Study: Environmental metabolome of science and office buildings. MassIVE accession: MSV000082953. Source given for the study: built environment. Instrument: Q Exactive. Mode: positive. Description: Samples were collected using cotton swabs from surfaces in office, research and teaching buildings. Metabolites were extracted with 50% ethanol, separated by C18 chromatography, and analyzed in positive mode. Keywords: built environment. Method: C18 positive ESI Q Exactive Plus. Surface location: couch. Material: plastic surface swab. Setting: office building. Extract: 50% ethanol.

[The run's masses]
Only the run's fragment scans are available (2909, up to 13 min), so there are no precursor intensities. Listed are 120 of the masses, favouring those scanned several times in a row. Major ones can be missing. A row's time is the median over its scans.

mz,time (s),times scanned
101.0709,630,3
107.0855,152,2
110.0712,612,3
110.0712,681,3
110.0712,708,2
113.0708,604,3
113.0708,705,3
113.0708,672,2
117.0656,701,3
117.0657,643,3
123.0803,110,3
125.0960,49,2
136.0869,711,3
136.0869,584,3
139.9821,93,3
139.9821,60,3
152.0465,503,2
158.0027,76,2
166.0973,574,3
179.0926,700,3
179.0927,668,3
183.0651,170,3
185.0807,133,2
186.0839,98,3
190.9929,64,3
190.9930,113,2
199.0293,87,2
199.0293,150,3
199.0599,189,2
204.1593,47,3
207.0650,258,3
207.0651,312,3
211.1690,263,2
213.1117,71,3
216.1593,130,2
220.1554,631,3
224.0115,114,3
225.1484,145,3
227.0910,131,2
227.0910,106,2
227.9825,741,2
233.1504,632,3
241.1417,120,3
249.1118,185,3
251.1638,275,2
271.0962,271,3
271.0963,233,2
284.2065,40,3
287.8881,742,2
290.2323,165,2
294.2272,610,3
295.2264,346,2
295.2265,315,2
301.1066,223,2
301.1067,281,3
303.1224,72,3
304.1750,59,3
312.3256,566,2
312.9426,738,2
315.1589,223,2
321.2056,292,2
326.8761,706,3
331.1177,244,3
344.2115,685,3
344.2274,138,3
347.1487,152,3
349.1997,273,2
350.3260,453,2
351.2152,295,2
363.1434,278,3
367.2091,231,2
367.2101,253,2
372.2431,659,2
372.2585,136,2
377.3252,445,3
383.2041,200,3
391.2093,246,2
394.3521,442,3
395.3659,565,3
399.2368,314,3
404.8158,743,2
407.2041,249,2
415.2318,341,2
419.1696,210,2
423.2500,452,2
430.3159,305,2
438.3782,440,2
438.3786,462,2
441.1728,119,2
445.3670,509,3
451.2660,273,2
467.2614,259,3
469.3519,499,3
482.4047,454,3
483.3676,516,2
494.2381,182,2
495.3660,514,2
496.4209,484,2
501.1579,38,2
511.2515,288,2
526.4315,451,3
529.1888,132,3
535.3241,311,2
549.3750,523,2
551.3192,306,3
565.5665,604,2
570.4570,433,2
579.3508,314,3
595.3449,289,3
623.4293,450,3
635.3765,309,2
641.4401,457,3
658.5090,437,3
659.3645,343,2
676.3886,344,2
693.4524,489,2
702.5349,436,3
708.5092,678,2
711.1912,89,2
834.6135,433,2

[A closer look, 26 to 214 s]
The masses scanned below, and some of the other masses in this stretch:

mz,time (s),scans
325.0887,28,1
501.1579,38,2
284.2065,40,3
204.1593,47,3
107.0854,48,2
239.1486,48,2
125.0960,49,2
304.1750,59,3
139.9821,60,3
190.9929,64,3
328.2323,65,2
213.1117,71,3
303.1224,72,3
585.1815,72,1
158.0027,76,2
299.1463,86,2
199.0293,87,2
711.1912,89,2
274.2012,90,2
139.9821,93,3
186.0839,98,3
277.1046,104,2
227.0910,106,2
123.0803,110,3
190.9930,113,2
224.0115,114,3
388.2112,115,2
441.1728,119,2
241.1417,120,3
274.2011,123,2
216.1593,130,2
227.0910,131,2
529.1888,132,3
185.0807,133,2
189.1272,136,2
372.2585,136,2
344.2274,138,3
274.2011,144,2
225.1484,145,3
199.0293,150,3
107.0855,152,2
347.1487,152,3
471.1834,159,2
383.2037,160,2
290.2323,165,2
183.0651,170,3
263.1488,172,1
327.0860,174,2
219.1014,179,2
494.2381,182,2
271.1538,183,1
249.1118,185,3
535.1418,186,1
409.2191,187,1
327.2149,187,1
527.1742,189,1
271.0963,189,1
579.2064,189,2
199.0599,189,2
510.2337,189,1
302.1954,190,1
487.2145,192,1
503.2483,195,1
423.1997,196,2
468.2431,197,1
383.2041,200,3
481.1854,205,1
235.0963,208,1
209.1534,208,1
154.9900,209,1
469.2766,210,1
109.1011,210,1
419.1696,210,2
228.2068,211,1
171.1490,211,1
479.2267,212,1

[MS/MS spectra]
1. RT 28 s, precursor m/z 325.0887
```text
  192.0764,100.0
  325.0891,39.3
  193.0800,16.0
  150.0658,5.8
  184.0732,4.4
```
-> C13H18NaO8+; most likely C13H18O8 as [M+Na]+. No structure assigned. Estimated probability 0.91. Class: Organooxygen compounds. This ion alone may not settle the call.

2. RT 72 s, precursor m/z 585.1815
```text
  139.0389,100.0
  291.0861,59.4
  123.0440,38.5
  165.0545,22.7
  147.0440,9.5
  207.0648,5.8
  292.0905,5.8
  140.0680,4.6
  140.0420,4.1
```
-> The ion is C26H33O15+. Estimated probability 1.00.
Peaks:
291.0861: C15H15O6+
207.0648: C11H11O4+
165.0545: C9H9O3+
147.0440: C9H7O2+
139.0389: C7H7O3+
123.0440: C7H7O2+

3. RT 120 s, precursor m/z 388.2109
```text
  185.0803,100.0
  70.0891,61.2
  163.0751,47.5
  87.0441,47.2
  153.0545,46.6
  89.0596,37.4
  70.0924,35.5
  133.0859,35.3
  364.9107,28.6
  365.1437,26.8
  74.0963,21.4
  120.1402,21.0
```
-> Tentative composition C22H30NO5+. This scan alone may not settle the call. Estimated probability 0.78.
Peaks:
185.0803: C9H13O4+
163.0751: C10H11O2+
153.0545: C8H9O3+
87.0441: C4H7O2+
74.0963: C4H12N+

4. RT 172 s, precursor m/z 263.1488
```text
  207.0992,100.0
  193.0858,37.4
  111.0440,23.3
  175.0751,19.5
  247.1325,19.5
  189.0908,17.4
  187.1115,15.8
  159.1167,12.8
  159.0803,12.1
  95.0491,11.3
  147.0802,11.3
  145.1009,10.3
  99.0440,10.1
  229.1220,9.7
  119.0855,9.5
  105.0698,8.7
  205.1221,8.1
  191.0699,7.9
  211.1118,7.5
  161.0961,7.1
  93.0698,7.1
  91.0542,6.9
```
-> Tentative composition C12H23O6+.

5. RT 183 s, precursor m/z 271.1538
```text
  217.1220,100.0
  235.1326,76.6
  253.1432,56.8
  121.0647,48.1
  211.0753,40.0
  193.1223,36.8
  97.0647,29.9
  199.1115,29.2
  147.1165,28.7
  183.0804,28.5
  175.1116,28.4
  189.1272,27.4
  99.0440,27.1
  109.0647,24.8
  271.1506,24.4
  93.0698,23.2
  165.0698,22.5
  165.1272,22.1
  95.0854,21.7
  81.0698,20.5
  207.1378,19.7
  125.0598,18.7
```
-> The ion is C14H23O5+. Estimated probability 0.99.
Peaks:
271.1506: C14H23O5+ precursor
253.1432: C14H21O4+ (loss of H2O)
235.1326: C14H19O3+ (loss of 2 H2O)
217.1220: C14H17O2+ (loss of 3 H2O)
207.1378: C13H19O2+ (loss of CH2O2 + H2O)
199.1115: C14H15O+
193.1223: C12H17O2+ (loss of C2H6O3)
189.1272: C13H17O+
183.0804: C13H11O+
175.1116: C12H15O+
165.1272: C11H17O+
147.1165: C11H15+
125.0598: C7H9O2+
121.0647: C8H9O+
109.0647: C7H9O+
99.0440: C5H7O2+
97.0647: C6H9O+
95.0854: C7H11+
93.0698: C7H9+
81.0698: C6H9+

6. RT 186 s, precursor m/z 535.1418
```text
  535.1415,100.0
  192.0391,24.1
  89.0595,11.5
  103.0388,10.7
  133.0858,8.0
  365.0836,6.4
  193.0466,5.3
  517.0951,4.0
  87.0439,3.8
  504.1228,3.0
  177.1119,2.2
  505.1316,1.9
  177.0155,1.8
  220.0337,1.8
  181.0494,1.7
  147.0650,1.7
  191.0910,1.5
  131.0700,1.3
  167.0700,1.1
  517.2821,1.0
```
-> C23H28NaO13+; most likely C23H28O13 as [M+Na]+. No structure assigned. Estimated probability 0.97.
Peaks:
535.1415: C23H28NaO13+ precursor
505.1316: C22H26NaO12+ (loss of CH2O)
504.1228: C22H25NaO12+•
365.0836: C15H18NaO9+
193.0466: C8H10NaO4+
192.0391: C8H9NaO4+•
191.0910: C8H15O5+
181.0494: C9H9O4+
177.1119: C8H17O4+
177.0155: C7H6NaO4+
167.0700: C9H11O3+
147.0650: C6H11O4+
133.0858: C6H13O3+
131.0700: C6H11O3+
103.0388: C4H7O3+
89.0595: C4H9O2+
87.0439: C4H7O2+
Chance of each structure for C23H28O13 [M+Na]+:
0.15 COc1cc(OC2OC(COC(=O)c3cc(OC)c(O)c(OC)c3)C(O)C(O)C2O)cc(OC)c1O (in silico)
0.13 COc1cc(C(=O)OCC2OC(Oc3c(OC)cc(O)cc3OC)C(O)C(O)C2O)cc(OC)c1O
0.09 COc1cc(C(=O)OCC2OC(Oc3cc(O)c(OC)c(OC)c3)C(O)C(O)C2O)cc(OC)c1O
0.63 none of these

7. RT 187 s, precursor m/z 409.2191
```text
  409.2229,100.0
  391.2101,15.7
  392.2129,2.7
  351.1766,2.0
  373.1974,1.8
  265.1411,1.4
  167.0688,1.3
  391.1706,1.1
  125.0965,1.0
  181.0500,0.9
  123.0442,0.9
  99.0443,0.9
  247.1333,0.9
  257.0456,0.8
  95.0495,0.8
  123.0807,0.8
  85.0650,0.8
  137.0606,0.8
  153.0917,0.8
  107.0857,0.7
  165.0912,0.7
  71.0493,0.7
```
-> Mass differences fit 2 H2O to 373.1974. Small ions: 123.0807 C8H11O+, 123.0442 C7H7O2+, 99.0443 C5H7O2+, 95.0495 C6H7O+, 85.0650 C5H9O+.

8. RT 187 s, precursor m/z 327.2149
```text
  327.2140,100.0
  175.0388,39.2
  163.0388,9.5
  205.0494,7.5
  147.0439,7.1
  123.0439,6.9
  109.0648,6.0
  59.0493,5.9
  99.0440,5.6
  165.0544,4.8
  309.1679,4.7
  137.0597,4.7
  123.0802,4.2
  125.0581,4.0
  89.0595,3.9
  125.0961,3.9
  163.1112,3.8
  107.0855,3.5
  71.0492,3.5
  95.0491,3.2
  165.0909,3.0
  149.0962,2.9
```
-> Small ions: 165.0909 C10H13O2+, 163.1112 C11H15O+, 149.0962 C10H13O+, 137.0597 C8H9O2+, 123.0802 C8H11O+, 123.0439 C7H7O2+, 109.0648 C7H9O+, 107.0855 C8H11+, 99.0440 C5H7O2+, 95.0491 C6H7O+, 89.0595 C4H9O2+, 71.0492 C4H7O+, 59.0493 C3H7O+.

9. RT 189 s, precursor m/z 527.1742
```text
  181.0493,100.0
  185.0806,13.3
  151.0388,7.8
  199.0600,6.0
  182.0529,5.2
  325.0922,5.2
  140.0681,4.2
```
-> Tentatively COc1cc(C(=O)OCC2OC(Oc3cc(OC)c(OC)c(OC)c3)C(O)C(O)C2O)cc(OC)c1O or a related isomer (C24H30O13, [M+H]+). Estimated probability 0.53.
Peaks:
325.0922: C15H17O8+
199.0600: C9H11O5+
185.0806: C9H13O4+
181.0493: C9H9O4+
151.0388: C8H7O3+
Chance of each structure for C24H30O13 [M+H]+:
0.12 COc1cc(C(=O)OCC2OC(Oc3cc(OC)c(OC)c(OC)c3)C(O)C(O)C2O)cc(OC)c1O
0.04 COc1cc(OC)c(OC2OC(COC(=O)c3cc(OC)c(O)c(OC)c3)C(O)C(O)C2O)c(OC)c1 (in silico)
0.84 none of these

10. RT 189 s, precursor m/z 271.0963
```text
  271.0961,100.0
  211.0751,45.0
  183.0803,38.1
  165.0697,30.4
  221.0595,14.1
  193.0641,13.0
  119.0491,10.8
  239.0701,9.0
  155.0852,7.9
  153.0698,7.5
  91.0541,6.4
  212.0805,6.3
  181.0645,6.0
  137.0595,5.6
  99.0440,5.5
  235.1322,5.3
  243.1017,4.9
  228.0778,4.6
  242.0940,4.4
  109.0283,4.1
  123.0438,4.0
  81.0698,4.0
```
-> Tentatively COc1cc(C=Cc2ccc(O)c(C=O)c2)ccc1O or a related isomer (C16H14O4, [M+H]+). Estimated probability 0.51.
Peaks:
271.0961: C16H15O4+ precursor
243.1017: C15H15O3+ (loss of CO)
239.0701: C15H11O3+ (loss of CH4O)
228.0778: C14H12O3+•
221.0595: C15H9O2+
211.0751: C14H11O2+ (loss of C2H4O2)
193.0641: C14H9O+ (loss of C2H6O3)
183.0803: C13H11O+ (loss of C3H4O3)
181.0645: C13H9O+ (loss of C3H6O3)
165.0697: C13H9+
155.0852: C12H11+
153.0698: C12H9+
137.0595: C8H9O2+
123.0438: C7H7O2+
119.0491: C8H7O+
109.0283: C6H5O2+
99.0440: C5H7O2+
91.0541: C7H7+
81.0698: C6H9+
Chance of each structure for C16H14O4 [M+H]+:
0.12 COc1cc(C=Cc2ccc(O)c(C=O)c2)ccc1O
0.05 COc1cc(C=Cc2ccc(O)cc2)cc(C=O)c1O (in silico)
0.83 none of these

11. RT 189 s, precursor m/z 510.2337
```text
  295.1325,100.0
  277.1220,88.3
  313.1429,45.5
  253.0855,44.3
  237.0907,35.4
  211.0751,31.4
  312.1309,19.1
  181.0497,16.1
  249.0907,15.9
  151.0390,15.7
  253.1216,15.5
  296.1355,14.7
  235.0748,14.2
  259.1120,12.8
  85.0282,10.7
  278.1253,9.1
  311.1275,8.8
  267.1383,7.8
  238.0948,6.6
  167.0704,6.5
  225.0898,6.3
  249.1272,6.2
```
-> C25H36NO10+; most likely C25H32O10 as [M+NH4]+. No structure assigned. Estimated probability 0.99.
Peaks:
313.1429: C19H21O4+
277.1220: C19H17O2+
267.1383: C18H19O2+
259.1120: C19H15O+
253.1216: C17H17O2+
253.0855: C16H13O3+
249.1272: C18H17O+
249.0907: C17H13O2+
237.0907: C16H13O2+
235.0748: C16H11O2+
225.0898: C15H13O2+
211.0751: C14H11O2+
181.0497: C9H9O4+
167.0704: C9H11O3+
151.0390: C8H7O3+
85.0282: C4H5O2+

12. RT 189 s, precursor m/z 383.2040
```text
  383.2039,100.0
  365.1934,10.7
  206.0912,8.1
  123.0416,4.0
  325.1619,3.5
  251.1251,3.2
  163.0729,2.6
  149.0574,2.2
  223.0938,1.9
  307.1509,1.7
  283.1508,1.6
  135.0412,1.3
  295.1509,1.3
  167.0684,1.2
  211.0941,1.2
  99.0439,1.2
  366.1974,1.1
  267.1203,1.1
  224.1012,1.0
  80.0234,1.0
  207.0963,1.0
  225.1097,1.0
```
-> C18H32NaO7+; most likely C18H32O7 as [M+Na]+. No structure assigned. This scan alone may not settle the call. Estimated probability 0.71.
Peaks:
383.2039: C18H32NaO7+ precursor
365.1934: C18H30NaO6+ (loss of H2O)
325.1619: C15H26NaO6+ (loss of C3H6O)
307.1509: C15H24NaO5+ (loss of C3H8O2)
295.1509: C14H24NaO5+ (loss of C4H8O2)
283.1508: C13H24NaO5+
267.1203: C12H20NaO5+
251.1251: C12H20NaO4+
225.1097: C10H18NaO4+
223.0938: C10H16NaO4+
211.0941: C9H16NaO4+
167.0684: C7H12NaO3+
163.0729: C8H12NaO2+
149.0574: C7H10NaO2+
135.0412: C6H8NaO2+
123.0416: C5H8NaO2+
99.0439: C5H7O2+

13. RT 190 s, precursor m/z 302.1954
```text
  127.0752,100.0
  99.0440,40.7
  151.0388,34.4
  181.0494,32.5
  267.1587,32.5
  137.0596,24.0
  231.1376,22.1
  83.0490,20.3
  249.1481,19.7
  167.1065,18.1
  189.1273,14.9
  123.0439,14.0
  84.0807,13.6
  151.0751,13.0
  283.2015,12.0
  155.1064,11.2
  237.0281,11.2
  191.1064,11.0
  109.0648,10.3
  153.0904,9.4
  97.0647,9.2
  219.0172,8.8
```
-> C15H28NO5+; most likely C15H24O5 as [M+NH4]+. No structure assigned. Estimated probability 0.77.
Peaks:
267.1587: C15H23O4+ (loss of H2O + NH3)
249.1481: C15H21O3+ (loss of 2 H2O + NH3)
231.1376: C15H19O2+
191.1064: C12H15O2+
189.1273: C13H17O+
167.1065: C10H15O2+
155.1064: C9H15O2+
153.0904: C9H13O2+
151.0751: C9H11O2+
151.0388: C8H7O3+
137.0596: C8H9O2+
127.0752: C7H11O2+
123.0439: C7H7O2+
109.0648: C7H9O+
99.0440: C5H7O2+
97.0647: C6H9O+
83.0490: C5H7O+

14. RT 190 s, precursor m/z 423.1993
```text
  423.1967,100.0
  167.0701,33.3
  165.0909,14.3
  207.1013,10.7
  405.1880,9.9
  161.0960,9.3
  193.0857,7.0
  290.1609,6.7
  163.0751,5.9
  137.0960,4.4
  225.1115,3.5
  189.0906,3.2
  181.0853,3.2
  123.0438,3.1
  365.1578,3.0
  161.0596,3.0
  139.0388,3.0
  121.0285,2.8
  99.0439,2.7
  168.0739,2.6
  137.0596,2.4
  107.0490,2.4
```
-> Formula candidates: C20H32NaO8+, score 0.37. Mass differences fit H2O to 405.1880. Small ions: 167.0701 C9H11O3+, 165.0909 C10H13O2+, 139.0388 C7H7O3+, 137.0960 C9H13O+, 137.0596 C8H9O2+, 123.0438 C7H7O2+, 107.0490 C7H7O+, 99.0439 C5H7O2+.

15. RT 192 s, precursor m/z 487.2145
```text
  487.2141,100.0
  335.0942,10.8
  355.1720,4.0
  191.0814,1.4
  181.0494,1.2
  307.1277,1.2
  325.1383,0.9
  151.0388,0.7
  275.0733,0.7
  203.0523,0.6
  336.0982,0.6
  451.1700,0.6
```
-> C21H36NaO11+; most likely C21H36O11 as [M+Na]+. No structure assigned. Estimated probability 0.97.
Peaks:
487.2141: C21H36NaO11+ precursor
355.1720: C16H28NaO7+
335.0942: C11H20NaO10+
275.0733: C9H16NaO8+
203.0523: C6H12NaO6+
181.0494: C9H9O4+
151.0388: C8H7O3+

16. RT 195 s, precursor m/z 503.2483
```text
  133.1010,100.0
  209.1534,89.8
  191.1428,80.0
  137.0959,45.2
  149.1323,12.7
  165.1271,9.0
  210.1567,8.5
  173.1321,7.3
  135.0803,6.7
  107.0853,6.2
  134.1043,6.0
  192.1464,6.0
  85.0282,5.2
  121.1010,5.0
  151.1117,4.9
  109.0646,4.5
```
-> The ion is C24H39O11+. Estimated probability 1.00.
Peaks:
209.1534: C13H21O2+
191.1428: C13H19O+
173.1321: C13H17+
165.1271: C11H17O+
151.1117: C10H15O+
149.1323: C11H17+
137.0959: C9H13O+
135.0803: C9H11O+
133.1010: C10H13+
109.0646: C7H9O+
107.0853: C8H11+
85.0282: C4H5O2+

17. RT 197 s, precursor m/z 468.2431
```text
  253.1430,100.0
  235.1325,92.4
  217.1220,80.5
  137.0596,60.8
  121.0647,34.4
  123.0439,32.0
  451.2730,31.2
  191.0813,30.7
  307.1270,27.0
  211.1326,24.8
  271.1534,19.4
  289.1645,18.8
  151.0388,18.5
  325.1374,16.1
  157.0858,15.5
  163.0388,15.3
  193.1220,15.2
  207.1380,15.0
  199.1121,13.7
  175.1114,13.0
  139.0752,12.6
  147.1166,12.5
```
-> C20H38NO11+; most likely C20H34O11 as [M+NH4]+. No structure assigned. Estimated probability 0.99.
Peaks:
289.1645: C14H25O6+
271.1534: C14H23O5+
253.1430: C14H21O4+
235.1325: C14H19O3+
217.1220: C14H17O2+
211.1326: C12H19O3+
207.1380: C13H19O2+
199.1121: C14H15O+
193.1220: C12H17O2+
175.1114: C12H15O+
163.0388: C9H7O3+
157.0858: C8H13O3+
151.0388: C8H7O3+
147.1166: C11H15+
139.0752: C8H11O2+
137.0596: C8H9O2+
123.0439: C7H7O2+
121.0647: C8H9O+

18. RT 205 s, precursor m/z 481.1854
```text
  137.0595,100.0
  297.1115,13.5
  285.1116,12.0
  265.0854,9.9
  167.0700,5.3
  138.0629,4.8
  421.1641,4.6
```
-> Tentative composition C27H29O8+. Estimated probability 0.86.
Peaks:
421.1641: C25H25O6+ (loss of C2H4O2)
297.1115: C18H17O4+
285.1116: C17H17O4+
265.0854: C17H13O3+
167.0700: C9H11O3+
137.0595: C8H9O2+

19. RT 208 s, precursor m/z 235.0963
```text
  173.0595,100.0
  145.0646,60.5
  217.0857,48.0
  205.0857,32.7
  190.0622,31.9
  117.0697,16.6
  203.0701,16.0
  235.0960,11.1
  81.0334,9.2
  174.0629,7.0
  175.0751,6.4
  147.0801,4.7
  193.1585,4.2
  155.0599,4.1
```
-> The ion is C13H15O4+. Estimated probability 1.00.
Peaks:
235.0960: C13H15O4+ precursor
217.0857: C13H13O3+ (loss of H2O)
205.0857: C12H13O3+ (loss of CH2O)
203.0701: C12H11O3+ (loss of CH4O)
190.0622: C11H10O3+•
175.0751: C11H11O2+ (loss of C2H4O2)
173.0595: C11H9O2+ (loss of C2H6O2)
147.0801: C10H11O+ (loss of C3H4O3)
145.0646: C10H9O+ (loss of C3H6O3)
117.0697: C9H9+
81.0334: C5H5O+

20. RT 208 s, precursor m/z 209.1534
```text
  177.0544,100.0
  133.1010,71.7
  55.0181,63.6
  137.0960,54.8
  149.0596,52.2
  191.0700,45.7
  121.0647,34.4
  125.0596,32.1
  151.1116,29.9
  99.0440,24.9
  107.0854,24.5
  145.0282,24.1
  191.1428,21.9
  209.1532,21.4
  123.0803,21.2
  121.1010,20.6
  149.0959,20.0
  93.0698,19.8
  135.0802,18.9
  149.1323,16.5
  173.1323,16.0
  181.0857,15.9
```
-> The ion is C13H21O2+. Estimated probability 0.99.
Peaks:
209.1532: C13H21O2+ precursor
191.1428: C13H19O+ (loss of H2O)
173.1323: C13H17+ (loss of 2 H2O)
151.1116: C10H15O+ (loss of C3H6O)
149.1323: C11H17+ (loss of C2H4O2)
149.0959: C10H13O+ (loss of C3H8O)
137.0960: C9H13O+ (loss of C4H8O)
135.0802: C9H11O+ (loss of C4H10O)
133.1010: C10H13+ (loss of C3H8O2)
125.0596: C7H9O2+ (loss of C6H12)
123.0803: C8H11O+ (loss of C5H10O)
121.0647: C8H9O+ (loss of C5H12O)
107.0854: C8H11+
99.0440: C5H7O2+
93.0698: C7H9+
55.0181: C3H3O+

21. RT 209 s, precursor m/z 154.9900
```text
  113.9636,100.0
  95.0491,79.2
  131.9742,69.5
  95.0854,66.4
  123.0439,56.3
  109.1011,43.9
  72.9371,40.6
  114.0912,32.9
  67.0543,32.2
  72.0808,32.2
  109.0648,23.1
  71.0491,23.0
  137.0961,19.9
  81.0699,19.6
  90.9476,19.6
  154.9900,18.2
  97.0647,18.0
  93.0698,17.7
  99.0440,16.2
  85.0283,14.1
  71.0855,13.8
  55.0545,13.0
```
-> Likely iron adduct ion: FeC4H7N2O+. This scan alone may not settle the call. Estimated probability 0.93.

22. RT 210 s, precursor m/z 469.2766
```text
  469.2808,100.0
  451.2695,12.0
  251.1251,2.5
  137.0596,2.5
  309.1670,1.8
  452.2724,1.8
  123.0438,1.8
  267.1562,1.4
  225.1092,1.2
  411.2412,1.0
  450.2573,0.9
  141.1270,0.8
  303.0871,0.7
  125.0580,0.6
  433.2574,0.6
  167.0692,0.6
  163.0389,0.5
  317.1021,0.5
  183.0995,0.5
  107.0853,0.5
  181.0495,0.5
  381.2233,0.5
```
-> Small ions: 141.1270 C9H17O+, 137.0596 C8H9O2+, 123.0438 C7H7O2+.

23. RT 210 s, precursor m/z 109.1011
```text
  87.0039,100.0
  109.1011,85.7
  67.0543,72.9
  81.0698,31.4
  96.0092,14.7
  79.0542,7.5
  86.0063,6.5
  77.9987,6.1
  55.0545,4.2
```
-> The ion is C8H13+.

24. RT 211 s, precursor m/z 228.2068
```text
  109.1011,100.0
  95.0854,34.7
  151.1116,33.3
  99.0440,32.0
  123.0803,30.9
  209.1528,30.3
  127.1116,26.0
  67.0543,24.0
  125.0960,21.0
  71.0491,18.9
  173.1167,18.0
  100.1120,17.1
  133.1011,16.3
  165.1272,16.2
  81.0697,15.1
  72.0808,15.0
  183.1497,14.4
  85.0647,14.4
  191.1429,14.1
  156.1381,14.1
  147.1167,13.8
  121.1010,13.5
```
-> Tentative composition C12H26N3O+. The call may need more than this one scan. Estimated probability 0.80.
Peaks:
183.1497: C10H19N2O+ (loss of C2H7N)
156.1381: C9H18NO+ (loss of C3H8N2)
127.1116: C8H15O+
123.0803: C8H11O+
109.1011: C8H13+
100.1120: C6H14N+
95.0854: C7H11+
85.0647: C5H9O+
81.0697: C6H9+
72.0808: C4H10N+
71.0491: C4H7O+
67.0543: C5H7+

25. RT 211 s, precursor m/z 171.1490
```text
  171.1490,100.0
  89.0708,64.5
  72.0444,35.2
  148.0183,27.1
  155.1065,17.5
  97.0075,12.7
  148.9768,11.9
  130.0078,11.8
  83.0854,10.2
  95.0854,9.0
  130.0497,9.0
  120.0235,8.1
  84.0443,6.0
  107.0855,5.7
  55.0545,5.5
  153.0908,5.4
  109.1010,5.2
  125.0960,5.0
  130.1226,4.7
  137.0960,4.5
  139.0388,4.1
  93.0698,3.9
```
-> C9H19N2O+; most likely C9H18N2O as [M+H]+. No structure assigned. Estimated probability 0.87.
Peaks:
171.1490: C9H19N2O+ precursor
130.1226: C7H16NO+ (loss of C2H3N)
109.1010: C8H13+ (loss of CH6N2O)
107.0855: C8H11+
95.0854: C7H11+ (loss of C2H8N2O)
93.0698: C7H9+
89.0708: C3H9N2O+ (loss of C6H10)
84.0443: C4H6NO+ (loss of C5H13N)
83.0854: C6H11+ (loss of C3H8N2O)
72.0444: C3H6NO+ (loss of C6H13N)
55.0545: C4H7+

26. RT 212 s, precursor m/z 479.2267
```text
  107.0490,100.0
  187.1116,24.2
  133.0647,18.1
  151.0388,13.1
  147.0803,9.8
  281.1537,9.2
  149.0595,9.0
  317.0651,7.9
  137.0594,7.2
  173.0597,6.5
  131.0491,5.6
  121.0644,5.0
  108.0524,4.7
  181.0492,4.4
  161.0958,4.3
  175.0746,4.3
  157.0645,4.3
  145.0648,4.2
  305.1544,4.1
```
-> Tentatively OCC1OC(OC(CCc2ccc(O)cc2)CC(O)CCc2ccc(O)cc2)C(O)C(O)C1O or a related isomer (C25H34O9, [M+H]+). Estimated probability 0.51.
Peaks:
281.1537: C19H21O2+
187.1116: C13H15O+
181.0492: C9H9O4+
175.0746: C11H11O2+
173.0597: C11H9O2+
161.0958: C11H13O+
157.0645: C11H9O+
151.0388: C8H7O3+
149.0595: C9H9O2+
147.0803: C10H11O+
145.0648: C10H9O+
137.0594: C8H9O2+
133.0647: C9H9O+
131.0491: C9H7O+
121.0644: C8H9O+
107.0490: C7H7O+
Chance of each structure for C25H34O9 [M+H]+:
0.19 OCC1OC(OC(CCc2ccc(O)cc2)CC(O)CCc2ccc(O)cc2)C(O)C(O)C1O
0.81 none of these

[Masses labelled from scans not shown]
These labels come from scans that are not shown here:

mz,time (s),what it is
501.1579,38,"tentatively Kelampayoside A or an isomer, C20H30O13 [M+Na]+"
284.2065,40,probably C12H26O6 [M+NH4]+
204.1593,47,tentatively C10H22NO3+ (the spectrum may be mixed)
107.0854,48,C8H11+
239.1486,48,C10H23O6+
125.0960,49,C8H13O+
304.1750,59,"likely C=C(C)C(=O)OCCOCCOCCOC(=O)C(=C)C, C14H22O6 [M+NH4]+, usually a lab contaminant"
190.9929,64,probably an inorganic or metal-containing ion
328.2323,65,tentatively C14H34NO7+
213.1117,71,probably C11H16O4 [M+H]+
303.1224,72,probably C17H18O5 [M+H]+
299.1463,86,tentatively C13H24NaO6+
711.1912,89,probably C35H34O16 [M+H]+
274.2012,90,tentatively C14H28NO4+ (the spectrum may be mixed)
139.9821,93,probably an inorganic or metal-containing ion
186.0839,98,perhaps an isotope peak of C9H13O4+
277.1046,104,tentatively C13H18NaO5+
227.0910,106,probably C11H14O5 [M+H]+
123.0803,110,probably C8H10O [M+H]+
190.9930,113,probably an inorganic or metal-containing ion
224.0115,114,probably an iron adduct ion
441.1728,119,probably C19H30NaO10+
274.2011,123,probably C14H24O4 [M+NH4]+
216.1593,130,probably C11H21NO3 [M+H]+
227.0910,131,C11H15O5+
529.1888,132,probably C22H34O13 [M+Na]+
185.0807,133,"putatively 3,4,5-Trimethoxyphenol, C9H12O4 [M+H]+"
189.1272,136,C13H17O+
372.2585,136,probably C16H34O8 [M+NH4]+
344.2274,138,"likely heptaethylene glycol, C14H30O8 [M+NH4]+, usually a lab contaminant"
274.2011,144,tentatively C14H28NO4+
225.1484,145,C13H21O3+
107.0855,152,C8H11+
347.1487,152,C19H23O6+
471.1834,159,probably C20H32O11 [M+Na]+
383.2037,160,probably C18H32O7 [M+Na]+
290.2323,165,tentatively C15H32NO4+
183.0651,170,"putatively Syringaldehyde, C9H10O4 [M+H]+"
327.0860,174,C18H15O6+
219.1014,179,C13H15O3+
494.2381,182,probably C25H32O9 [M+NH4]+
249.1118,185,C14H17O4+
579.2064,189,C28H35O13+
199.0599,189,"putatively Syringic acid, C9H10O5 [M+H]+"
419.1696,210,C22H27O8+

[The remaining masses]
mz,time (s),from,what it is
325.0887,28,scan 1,probably C13H18O8 [M+Na]+
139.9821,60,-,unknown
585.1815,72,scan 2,C26H33O15+
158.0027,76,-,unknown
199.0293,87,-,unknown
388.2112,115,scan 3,tentatively C22H30NO5+
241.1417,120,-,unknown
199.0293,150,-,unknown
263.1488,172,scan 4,tentatively C12H23O6+
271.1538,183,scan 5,C14H23O5+
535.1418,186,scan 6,probably C23H28O13 [M+Na]+
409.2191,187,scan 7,unknown
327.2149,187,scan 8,unknown
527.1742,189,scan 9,"tentatively COc1cc(C(=O)OCC2OC(Oc3cc(OC)c(OC)c(OC)c3)C(O)C(O)C2O)cc(OC)c1O or an isomer, C24H30O13 [M+H]+"
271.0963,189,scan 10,"tentatively COc1cc(C=Cc2ccc(O)c(C=O)c2)ccc1O or an isomer, C16H14O4 [M+H]+"
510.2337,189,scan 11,probably C25H32O10 [M+NH4]+
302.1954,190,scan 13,probably C15H24O5 [M+NH4]+
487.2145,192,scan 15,probably C21H36O11 [M+Na]+
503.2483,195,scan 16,C24H39O11+
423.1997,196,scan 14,unknown
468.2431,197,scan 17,probably C20H34O11 [M+NH4]+
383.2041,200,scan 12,probably C18H32O7 [M+Na]+
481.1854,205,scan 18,tentatively C27H29O8+
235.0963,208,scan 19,C13H15O4+
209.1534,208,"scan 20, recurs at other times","C13H21O2+ (perhaps background, or a peak's tail)"
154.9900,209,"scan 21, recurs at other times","probably an iron adduct ion (perhaps background, or a peak's tail)"
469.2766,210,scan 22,unknown
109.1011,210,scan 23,probably C8H13+
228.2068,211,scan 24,tentatively C12H26N3O+
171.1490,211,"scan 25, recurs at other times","probably C9H18N2O [M+H]+ (perhaps background, or a peak's tail)"
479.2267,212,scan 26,"tentatively OCC1OC(OC(CCc2ccc(O)cc2)CC(O)CCc2ccc(O)cc2)C(O)C(O)C1O or an isomer, C25H34O9 [M+H]+"